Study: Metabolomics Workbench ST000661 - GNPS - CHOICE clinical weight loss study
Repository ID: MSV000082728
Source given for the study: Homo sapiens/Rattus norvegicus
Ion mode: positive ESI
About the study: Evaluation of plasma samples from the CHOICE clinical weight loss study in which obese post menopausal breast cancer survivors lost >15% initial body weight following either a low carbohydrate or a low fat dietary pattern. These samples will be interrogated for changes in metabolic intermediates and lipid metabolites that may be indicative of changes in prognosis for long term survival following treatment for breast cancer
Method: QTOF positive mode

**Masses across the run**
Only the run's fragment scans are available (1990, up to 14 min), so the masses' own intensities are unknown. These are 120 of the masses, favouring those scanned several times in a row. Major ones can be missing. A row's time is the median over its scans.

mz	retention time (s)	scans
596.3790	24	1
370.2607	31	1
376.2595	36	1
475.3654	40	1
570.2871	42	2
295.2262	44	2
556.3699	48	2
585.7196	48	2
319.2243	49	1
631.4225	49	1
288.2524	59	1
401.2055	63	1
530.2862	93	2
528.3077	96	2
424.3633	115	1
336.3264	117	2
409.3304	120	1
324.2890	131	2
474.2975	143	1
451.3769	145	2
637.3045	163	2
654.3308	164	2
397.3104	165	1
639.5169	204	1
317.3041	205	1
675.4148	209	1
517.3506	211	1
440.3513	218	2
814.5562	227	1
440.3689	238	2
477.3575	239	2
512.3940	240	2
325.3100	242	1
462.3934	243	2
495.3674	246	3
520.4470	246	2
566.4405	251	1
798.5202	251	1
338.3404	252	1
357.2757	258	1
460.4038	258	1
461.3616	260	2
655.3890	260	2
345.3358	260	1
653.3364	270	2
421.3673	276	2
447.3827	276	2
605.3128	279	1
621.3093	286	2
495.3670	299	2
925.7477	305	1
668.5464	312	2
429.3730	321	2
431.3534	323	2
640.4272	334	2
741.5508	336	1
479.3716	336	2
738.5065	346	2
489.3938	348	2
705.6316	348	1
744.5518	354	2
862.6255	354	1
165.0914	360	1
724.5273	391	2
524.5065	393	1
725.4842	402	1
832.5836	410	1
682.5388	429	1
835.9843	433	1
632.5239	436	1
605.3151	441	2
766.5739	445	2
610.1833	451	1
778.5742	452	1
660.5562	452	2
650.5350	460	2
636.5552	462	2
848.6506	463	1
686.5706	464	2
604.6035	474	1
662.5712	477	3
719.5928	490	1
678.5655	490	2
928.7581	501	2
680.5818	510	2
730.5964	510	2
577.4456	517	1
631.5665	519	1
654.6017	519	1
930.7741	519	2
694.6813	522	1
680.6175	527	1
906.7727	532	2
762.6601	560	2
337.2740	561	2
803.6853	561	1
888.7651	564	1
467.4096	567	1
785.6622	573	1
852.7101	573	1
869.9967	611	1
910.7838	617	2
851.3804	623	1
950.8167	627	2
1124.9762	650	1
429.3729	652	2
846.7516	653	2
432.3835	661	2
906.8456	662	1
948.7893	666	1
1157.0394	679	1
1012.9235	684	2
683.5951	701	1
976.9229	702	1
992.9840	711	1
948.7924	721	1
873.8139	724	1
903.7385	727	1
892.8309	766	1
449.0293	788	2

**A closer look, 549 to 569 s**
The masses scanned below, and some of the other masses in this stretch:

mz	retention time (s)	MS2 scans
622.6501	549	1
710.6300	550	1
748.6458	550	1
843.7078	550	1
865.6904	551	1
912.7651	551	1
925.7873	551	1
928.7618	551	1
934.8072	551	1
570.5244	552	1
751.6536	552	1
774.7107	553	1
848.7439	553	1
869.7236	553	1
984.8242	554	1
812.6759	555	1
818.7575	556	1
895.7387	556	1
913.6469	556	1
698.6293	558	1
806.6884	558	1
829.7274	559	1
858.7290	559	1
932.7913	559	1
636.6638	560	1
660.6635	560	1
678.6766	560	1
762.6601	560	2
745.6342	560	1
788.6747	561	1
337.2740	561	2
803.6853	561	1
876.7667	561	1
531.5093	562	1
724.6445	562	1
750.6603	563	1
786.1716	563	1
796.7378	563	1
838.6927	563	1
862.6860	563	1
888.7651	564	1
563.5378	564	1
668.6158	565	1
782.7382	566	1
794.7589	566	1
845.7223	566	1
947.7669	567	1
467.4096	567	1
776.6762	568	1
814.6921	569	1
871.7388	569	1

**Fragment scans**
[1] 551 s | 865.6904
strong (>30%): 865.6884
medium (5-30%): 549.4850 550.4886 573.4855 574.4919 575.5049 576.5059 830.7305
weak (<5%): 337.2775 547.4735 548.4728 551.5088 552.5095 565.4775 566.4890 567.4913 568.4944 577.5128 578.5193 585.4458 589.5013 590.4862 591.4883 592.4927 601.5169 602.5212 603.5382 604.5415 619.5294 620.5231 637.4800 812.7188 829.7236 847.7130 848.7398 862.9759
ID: Tentative composition C53H94NaO7+. Another ion of the same compound would help confirm this.

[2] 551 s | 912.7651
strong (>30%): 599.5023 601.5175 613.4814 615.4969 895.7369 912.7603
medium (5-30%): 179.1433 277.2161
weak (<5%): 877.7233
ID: Tentative: TG 54:6;O (C57H98O7, [M+NH4]+). Belongs to triacylglycerol.
Peaks: 912.7603 C57H102NO7+ (precursor); 895.7369 C57H99O7+ loss of NH3; 615.4969 C39H67O5+; 613.4814 C39H65O5+; 601.5175 C39H69O4+; 277.2161 C18H29O2+; 179.1433 C12H19O+

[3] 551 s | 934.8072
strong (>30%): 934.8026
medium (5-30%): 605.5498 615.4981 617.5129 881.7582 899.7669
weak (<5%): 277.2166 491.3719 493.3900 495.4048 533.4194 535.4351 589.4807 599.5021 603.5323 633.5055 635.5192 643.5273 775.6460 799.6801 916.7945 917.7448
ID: Tentative composition C57H108NO8+.
Peaks: 934.8026 C57H108NO8+ (precursor); 916.7945 C57H106NO7+ loss of H2O; 899.7669 C57H103O7+ loss of H2O + NH3; 881.7582 C57H101O6+ loss of 2 H2O + NH3; 775.6460 C48H87O7+ loss of C9H21NO; 617.5129 C39H69O5+; 605.5498 C39H73O4+; 603.5323 C39H71O4+; 589.4807 C37H65O5+; 535.4351 C33H59O5+; 533.4194 C33H57O5+; 495.4048 C30H55O5+; 493.3900 C30H53O5+; 491.3719 C30H51O5+; 277.2166 C18H29O2+

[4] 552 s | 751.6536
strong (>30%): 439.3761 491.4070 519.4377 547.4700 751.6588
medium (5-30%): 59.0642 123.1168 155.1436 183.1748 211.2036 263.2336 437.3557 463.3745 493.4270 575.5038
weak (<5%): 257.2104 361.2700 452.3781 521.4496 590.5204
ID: Tentative composition C45H87N2O6+. Another ion of the same compound would help confirm this.
Peaks: 751.6588 C45H87N2O6+ (precursor); 575.5038 C37H67O4+ loss of C8H20N2O2; 519.4377 C28H59N2O6+; 493.4270 C31H57O4+; 491.4070 C26H55N2O6+; 463.3745 C24H51N2O6+; 361.2700 C18H37N2O5+; 263.2336 C13H31N2O3+; 257.2104 C15H29O3+; 183.1748 C12H23O+; 155.1436 C10H19O+; 123.1168 C9H15+

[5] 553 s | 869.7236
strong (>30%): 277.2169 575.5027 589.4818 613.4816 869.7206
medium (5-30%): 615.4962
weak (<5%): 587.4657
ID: Tentative composition C55H97O7+.
Peaks: 869.7206 C55H97O7+ (precursor); 615.4962 C39H67O5+; 613.4816 C39H65O5+; 589.4818 C37H65O5+; 587.4657 C37H63O5+; 575.5027 C37H67O4+; 277.2169 C18H29O2+

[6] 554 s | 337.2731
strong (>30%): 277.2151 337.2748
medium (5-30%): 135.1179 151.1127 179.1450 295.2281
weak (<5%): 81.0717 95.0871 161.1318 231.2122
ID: Likely the lipid FA 21:3;O (C21H36O3, [M+H]+).
Peaks: 337.2748 C21H37O3+ (precursor); 295.2281 C18H31O3+ loss of C3H6; 277.2151 C18H29O2+ loss of C3H8O; 231.2122 C17H27+ loss of C4H10O3; 161.1318 C12H17+ loss of C9H20O3; 151.1127 C10H15O+ loss of C11H22O2; 135.1179 C10H15+

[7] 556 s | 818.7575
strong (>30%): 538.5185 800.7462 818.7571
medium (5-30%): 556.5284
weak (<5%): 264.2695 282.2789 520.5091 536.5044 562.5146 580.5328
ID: Likely formula C52H99NO5 ([M+H]+, ion C52H100NO5+). Likely class: Fatty Acyls.
Ranked candidates for C52H99NO5 [M+H]+: CCCCCC=CCC=CCCCCCCCC(=O)OCCCCCCCCCCCCCCCCCC(=O)NC(CO)C(O)CCCCCCCCCCCCC (0.10); CCCCCC=CC=CCCCCCCCCC(=O)OC(CCCCCCCCCCCCCCC)CC(=O)NC(CO)C(O)CCCCCCCCCCCCC (0.07); CCCCCC=CCC=CCCCCCCCC(=O)OCCCCCCCCCCCCC(=O)NC(CO)C(O)CCCCCCCCCCCCCCCCCC (0.03); CCCCCC=CCC=CCCCCCCCC(=O)OCCCCCCCCCCCCCCC(=O)NC(CO)C(O)CCCCCCCCCCCCCCCC (0.03); none of these (0.77)
Peaks: 818.7571 C52H100NO5+ (precursor); 800.7462 C52H98NO4+ loss of H2O; 580.5328 C36H70NO4+; 556.5284 C34H70NO4+; 538.5185 C34H68NO3+; 536.5044 C34H66NO3+; 520.5091 C34H66NO2+; 282.2789 C18H36NO+; 264.2695 C18H34N+

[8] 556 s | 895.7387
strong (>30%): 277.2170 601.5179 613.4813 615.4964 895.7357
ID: Elutes with scan 2, and the two masses fit one molecule, C57H98O7, as [M+NH4]+ there and [M+H]+ here. From this scan alone: Tentative composition C55H100NaO7+.
Peaks: 895.7357 C55H100NaO7+ (precursor); 277.2170 C18H29O2+

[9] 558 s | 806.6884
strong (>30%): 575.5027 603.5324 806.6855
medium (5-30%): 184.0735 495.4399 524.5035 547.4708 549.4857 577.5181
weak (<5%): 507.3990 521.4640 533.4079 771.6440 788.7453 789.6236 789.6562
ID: Tentative composition C49H92NO7+.
Peaks: 806.6855 C49H92NO7+ (precursor); 603.5324 C39H71O4+; 577.5181 C37H69O4+; 575.5027 C37H67O4+; 549.4857 C35H65O4+; 547.4708 C35H63O4+; 524.5035 C33H66NO3+; 495.4399 C31H59O4+

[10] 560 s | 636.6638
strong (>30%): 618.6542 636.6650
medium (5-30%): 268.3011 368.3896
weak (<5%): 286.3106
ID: Tentatively N-[(2S,3R)-3-hydroxyoctadecan-2-yl]tetracosanamide, CCCCCCCCCCCCCCCCCCCCCCCC(=O)NC(C)C(O)CCCCCCCCCCCCCCC or a related isomer (C42H85NO2, [M+H]+).
Peaks: 636.6650 C42H86NO2+ (precursor); 618.6542 C42H84NO+ loss of H2O; 368.3896 C24H50NO+; 286.3106 C18H40NO+; 268.3011 C18H38N+

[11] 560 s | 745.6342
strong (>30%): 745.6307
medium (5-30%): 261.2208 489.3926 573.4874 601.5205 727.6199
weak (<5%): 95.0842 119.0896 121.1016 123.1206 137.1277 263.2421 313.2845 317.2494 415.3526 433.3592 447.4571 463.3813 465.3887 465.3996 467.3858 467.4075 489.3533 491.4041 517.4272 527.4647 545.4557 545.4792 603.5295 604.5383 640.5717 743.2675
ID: Likely formula C47H84O6 ([M+H]+, ion C47H85O6+). Likely class: Glycerolipids.
Peaks: 745.6307 C47H85O6+ (precursor); 601.5205 C39H69O4+ loss of C8H16O2; 573.4874 C37H65O4+ loss of C10H20O2; 545.4792 C32H65O6+; 545.4557 C35H61O4+; 517.4272 C33H57O4+; 489.3926 C31H53O4+; 463.3813 C29H51O4+; 447.4571 C31H59O+; 317.2494 C21H33O2+; 261.2208 C18H29O+; 121.1016 C9H13+

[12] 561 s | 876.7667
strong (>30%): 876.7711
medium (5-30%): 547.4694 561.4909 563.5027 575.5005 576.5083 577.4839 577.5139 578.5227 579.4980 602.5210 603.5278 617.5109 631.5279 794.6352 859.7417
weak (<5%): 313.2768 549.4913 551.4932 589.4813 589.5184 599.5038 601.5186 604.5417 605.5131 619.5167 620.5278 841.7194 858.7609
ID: Composition C54H102NO7+; not identified further. A better scan would help confirm this.

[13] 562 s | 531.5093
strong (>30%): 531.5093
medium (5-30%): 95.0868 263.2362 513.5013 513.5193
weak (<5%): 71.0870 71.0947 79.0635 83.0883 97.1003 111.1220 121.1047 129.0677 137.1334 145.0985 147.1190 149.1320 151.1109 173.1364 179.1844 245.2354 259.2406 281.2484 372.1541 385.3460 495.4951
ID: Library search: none. No formula scored well. Precursor loses H2O to 513.5013. Small ions: 149.1320 C11H17+, 137.1334 C10H17+.

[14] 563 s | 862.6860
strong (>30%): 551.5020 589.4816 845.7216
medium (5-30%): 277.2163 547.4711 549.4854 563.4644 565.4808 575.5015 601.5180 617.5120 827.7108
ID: Composition C55H92NO6+; not identified further. Likely class: Glycerolipids.
Peaks: 617.5120 C39H69O5+; 601.5180 C39H69O4+; 589.4816 C37H65O5+; 575.5015 C37H67O4+; 565.4808 C35H65O5+; 551.5020 C35H67O4+; 547.4711 C35H63O4+; 277.2163 C18H29O2+

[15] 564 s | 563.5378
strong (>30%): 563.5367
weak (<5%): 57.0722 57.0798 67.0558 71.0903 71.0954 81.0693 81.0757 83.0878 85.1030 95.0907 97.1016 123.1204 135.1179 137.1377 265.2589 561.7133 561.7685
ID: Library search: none. No formula scored well. Small ions: 135.1179 C10H15+, 97.1016 C7H13+, 81.0693 C6H9+.

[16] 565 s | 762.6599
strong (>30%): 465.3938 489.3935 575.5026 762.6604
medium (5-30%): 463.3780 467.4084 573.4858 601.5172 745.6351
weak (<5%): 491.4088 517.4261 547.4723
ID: Comes out with scan 11, and the two masses fit one molecule, C47H84O6, as [M+H]+ there and [M+NH4]+ here. triacylglycerol; TG 44:3; C47H84O6; [M+NH4]+.
Peaks: 762.6604 C47H88NO6+ (precursor); 745.6351 C47H85O6+ loss of NH3; 601.5172 C39H69O4+ loss of C8H19NO2; 575.5026 C37H67O4+ loss of C10H21NO2; 573.4858 C37H65O4+ loss of C10H23NO2; 547.4723 C35H63O4+; 517.4261 C33H57O4+; 491.4088 C31H55O4+; 489.3935 C31H53O4+; 467.4084 C29H55O4+; 465.3938 C29H53O4+; 463.3780 C29H51O4+

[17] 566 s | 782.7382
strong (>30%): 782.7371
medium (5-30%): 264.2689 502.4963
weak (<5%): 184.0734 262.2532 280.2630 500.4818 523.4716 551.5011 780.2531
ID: Likely formula C52H95NO3 ([M+H]+, ion C52H96NO3+).
Peaks: 782.7371 C52H96NO3+ (precursor); 502.4963 C34H64NO+; 500.4818 C34H62NO+; 280.2630 C18H34NO+; 264.2689 C18H34N+; 262.2532 C18H32N+

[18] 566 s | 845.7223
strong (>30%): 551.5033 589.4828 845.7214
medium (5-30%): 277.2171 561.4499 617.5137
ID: Tentative composition C53H97O7+.
Peaks: 845.7214 C53H97O7+ (precursor); 617.5137 C39H69O5+; 589.4828 C37H65O5+; 561.4499 C35H61O5+; 551.5033 C35H67O4+; 277.2171 C18H29O2+

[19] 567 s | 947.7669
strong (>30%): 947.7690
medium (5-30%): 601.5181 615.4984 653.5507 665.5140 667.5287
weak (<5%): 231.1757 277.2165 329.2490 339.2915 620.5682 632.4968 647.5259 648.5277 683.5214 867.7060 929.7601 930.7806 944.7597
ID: Tentative composition C59H104NaO7+.
Ranked candidates for C59H104O7 [M+Na]+: CCCCCCCCCCC=CCCCCCCCCCCCC(=O)OCC1OC(OC2CCC3(C)C(=CCC4C3CCC3(C)C(C(C)CCC(CC)C(C)C)CCC43)C2)C(O)C(O)C1O (0.15); CCCCCCCCCCCCCCCCCCCCCCCCC(=O)OCC1OC(OC2CCC3(C)C(=CCC4C3CCC3(C)C(C(C)C=CC(C)C(C)C)CCC43)C2)C(O)C(O)C1O (0.08); CCCCCCCCCCC=CCCCCCCCCCCCCCC(=O)OCC1OC(OC2CCC3(C)C(=CCC4C3CCC3(C)C(C(C)CCCC(C)C)CCC43)C2)C(O)C(O)C1O (0.08); none of these (0.69)
Peaks: 947.7690 C59H104NaO7+ (precursor); 929.7601 C59H102NaO6+ loss of H2O; 683.5214 C41H72NaO6+; 339.2915 C21H39O3+; 329.2490 C22H33O2+; 277.2165 C18H29O2+; 231.1757 C16H23O+

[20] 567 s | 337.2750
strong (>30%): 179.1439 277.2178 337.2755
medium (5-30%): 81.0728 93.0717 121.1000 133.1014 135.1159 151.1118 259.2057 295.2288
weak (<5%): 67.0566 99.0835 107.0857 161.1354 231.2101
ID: Likely the lipid FA 21:3;O (C21H36O3, [M+H]+).
Peaks: 337.2755 C21H37O3+ (precursor); 295.2288 C18H31O3+ loss of C3H6; 277.2178 C18H29O2+ loss of C3H8O; 259.2057 C18H27O+; 231.2101 C17H27+ loss of C4H10O3; 179.1439 C12H19O+ loss of C9H18O2; 151.1118 C10H15O+ loss of C11H22O2; 133.1014 C10H13+; 107.0857 C8H11+

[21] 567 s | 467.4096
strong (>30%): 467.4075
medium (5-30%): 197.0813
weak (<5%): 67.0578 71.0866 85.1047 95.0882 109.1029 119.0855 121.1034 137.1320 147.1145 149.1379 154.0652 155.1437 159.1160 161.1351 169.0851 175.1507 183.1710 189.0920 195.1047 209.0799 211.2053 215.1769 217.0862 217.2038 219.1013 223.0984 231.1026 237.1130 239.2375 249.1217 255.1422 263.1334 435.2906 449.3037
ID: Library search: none. Ranked ion formulas (unconfirmed): C29H55O4+, score 0.64. If right, neutral C29H54O4, [M+H]+. Under C29H55O4+: fragments: 239.2375 C16H31O+, 211.2053 C14H27O+, 155.1437 C10H19O+, 137.1320 C10H17+, 119.0855 C9H11+, 71.0866 C5H11+.

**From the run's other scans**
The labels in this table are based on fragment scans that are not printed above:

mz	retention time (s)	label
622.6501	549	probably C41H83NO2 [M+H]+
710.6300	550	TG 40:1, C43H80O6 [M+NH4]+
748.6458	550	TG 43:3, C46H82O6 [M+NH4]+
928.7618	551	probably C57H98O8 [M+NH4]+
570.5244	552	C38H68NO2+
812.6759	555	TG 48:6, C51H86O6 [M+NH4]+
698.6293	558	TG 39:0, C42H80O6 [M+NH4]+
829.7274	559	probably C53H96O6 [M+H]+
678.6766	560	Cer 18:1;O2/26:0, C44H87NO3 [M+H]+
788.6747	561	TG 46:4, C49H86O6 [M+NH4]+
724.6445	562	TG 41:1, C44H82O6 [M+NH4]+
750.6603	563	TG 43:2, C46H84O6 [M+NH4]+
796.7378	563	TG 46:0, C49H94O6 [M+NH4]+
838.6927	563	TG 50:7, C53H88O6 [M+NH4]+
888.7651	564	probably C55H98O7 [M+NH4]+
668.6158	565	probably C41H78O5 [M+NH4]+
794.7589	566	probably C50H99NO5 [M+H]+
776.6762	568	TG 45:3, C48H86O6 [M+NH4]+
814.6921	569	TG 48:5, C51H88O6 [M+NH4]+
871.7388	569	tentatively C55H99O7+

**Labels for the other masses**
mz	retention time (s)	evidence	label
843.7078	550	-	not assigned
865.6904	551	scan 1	tentatively C53H94NaO7+
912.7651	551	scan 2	tentatively TG 54:6;O or an isomer, C57H98O7 [M+NH4]+
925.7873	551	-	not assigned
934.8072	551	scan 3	tentatively C57H108NO8+
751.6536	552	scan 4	tentatively C45H87N2O6+
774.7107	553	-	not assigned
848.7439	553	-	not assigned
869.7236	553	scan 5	tentatively C55H97O7+
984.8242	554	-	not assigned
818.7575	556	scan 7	probably C52H99NO5 [M+H]+
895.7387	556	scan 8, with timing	tentatively C55H100NaO7+, though it may just be [M+H]+ of the molecule that gives 912.7651 (tentatively TG 54:6;O or an isomer)
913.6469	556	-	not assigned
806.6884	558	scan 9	tentatively C49H92NO7+
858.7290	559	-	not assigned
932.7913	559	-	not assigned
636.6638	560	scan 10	tentatively N-[(2S,3R)-3-hydroxyoctadecan-2-yl]tetracosanamide or an isomer, C42H85NO2 [M+H]+
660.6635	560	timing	probably [M+H-H2O]+ of the molecule that gives 678.6766 (Cer 18:1;O2/26:0)
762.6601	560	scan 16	TG 44:3, C47H84O6 [M+NH4]+
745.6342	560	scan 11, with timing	probably [M+H]+ of the molecule that gives 762.6601 (TG 44:3)
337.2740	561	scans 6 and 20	likely FA 21:3;O, C21H36O3 [M+H]+
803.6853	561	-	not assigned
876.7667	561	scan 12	probably C54H102NO7+
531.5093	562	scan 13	not assigned
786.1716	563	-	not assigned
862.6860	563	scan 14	C55H92NO6+
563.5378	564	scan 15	not assigned
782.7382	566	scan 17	probably C52H95NO3 [M+H]+
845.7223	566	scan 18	tentatively C53H97O7+
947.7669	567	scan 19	tentatively C59H104NaO7+
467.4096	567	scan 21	not assigned

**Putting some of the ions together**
- At 560 s, 2 masses probably come from one molecule, Cer 18:1;O2/26:0 (C44H87NO3): 678.6766 [M+H]+ and 660.6635 [M+H-H2O]+.
- At 560 s, 2 masses probably come from one molecule, TG 44:3 (C47H84O6): 762.6601 [M+NH4]+ and 745.6342 [M+H]+.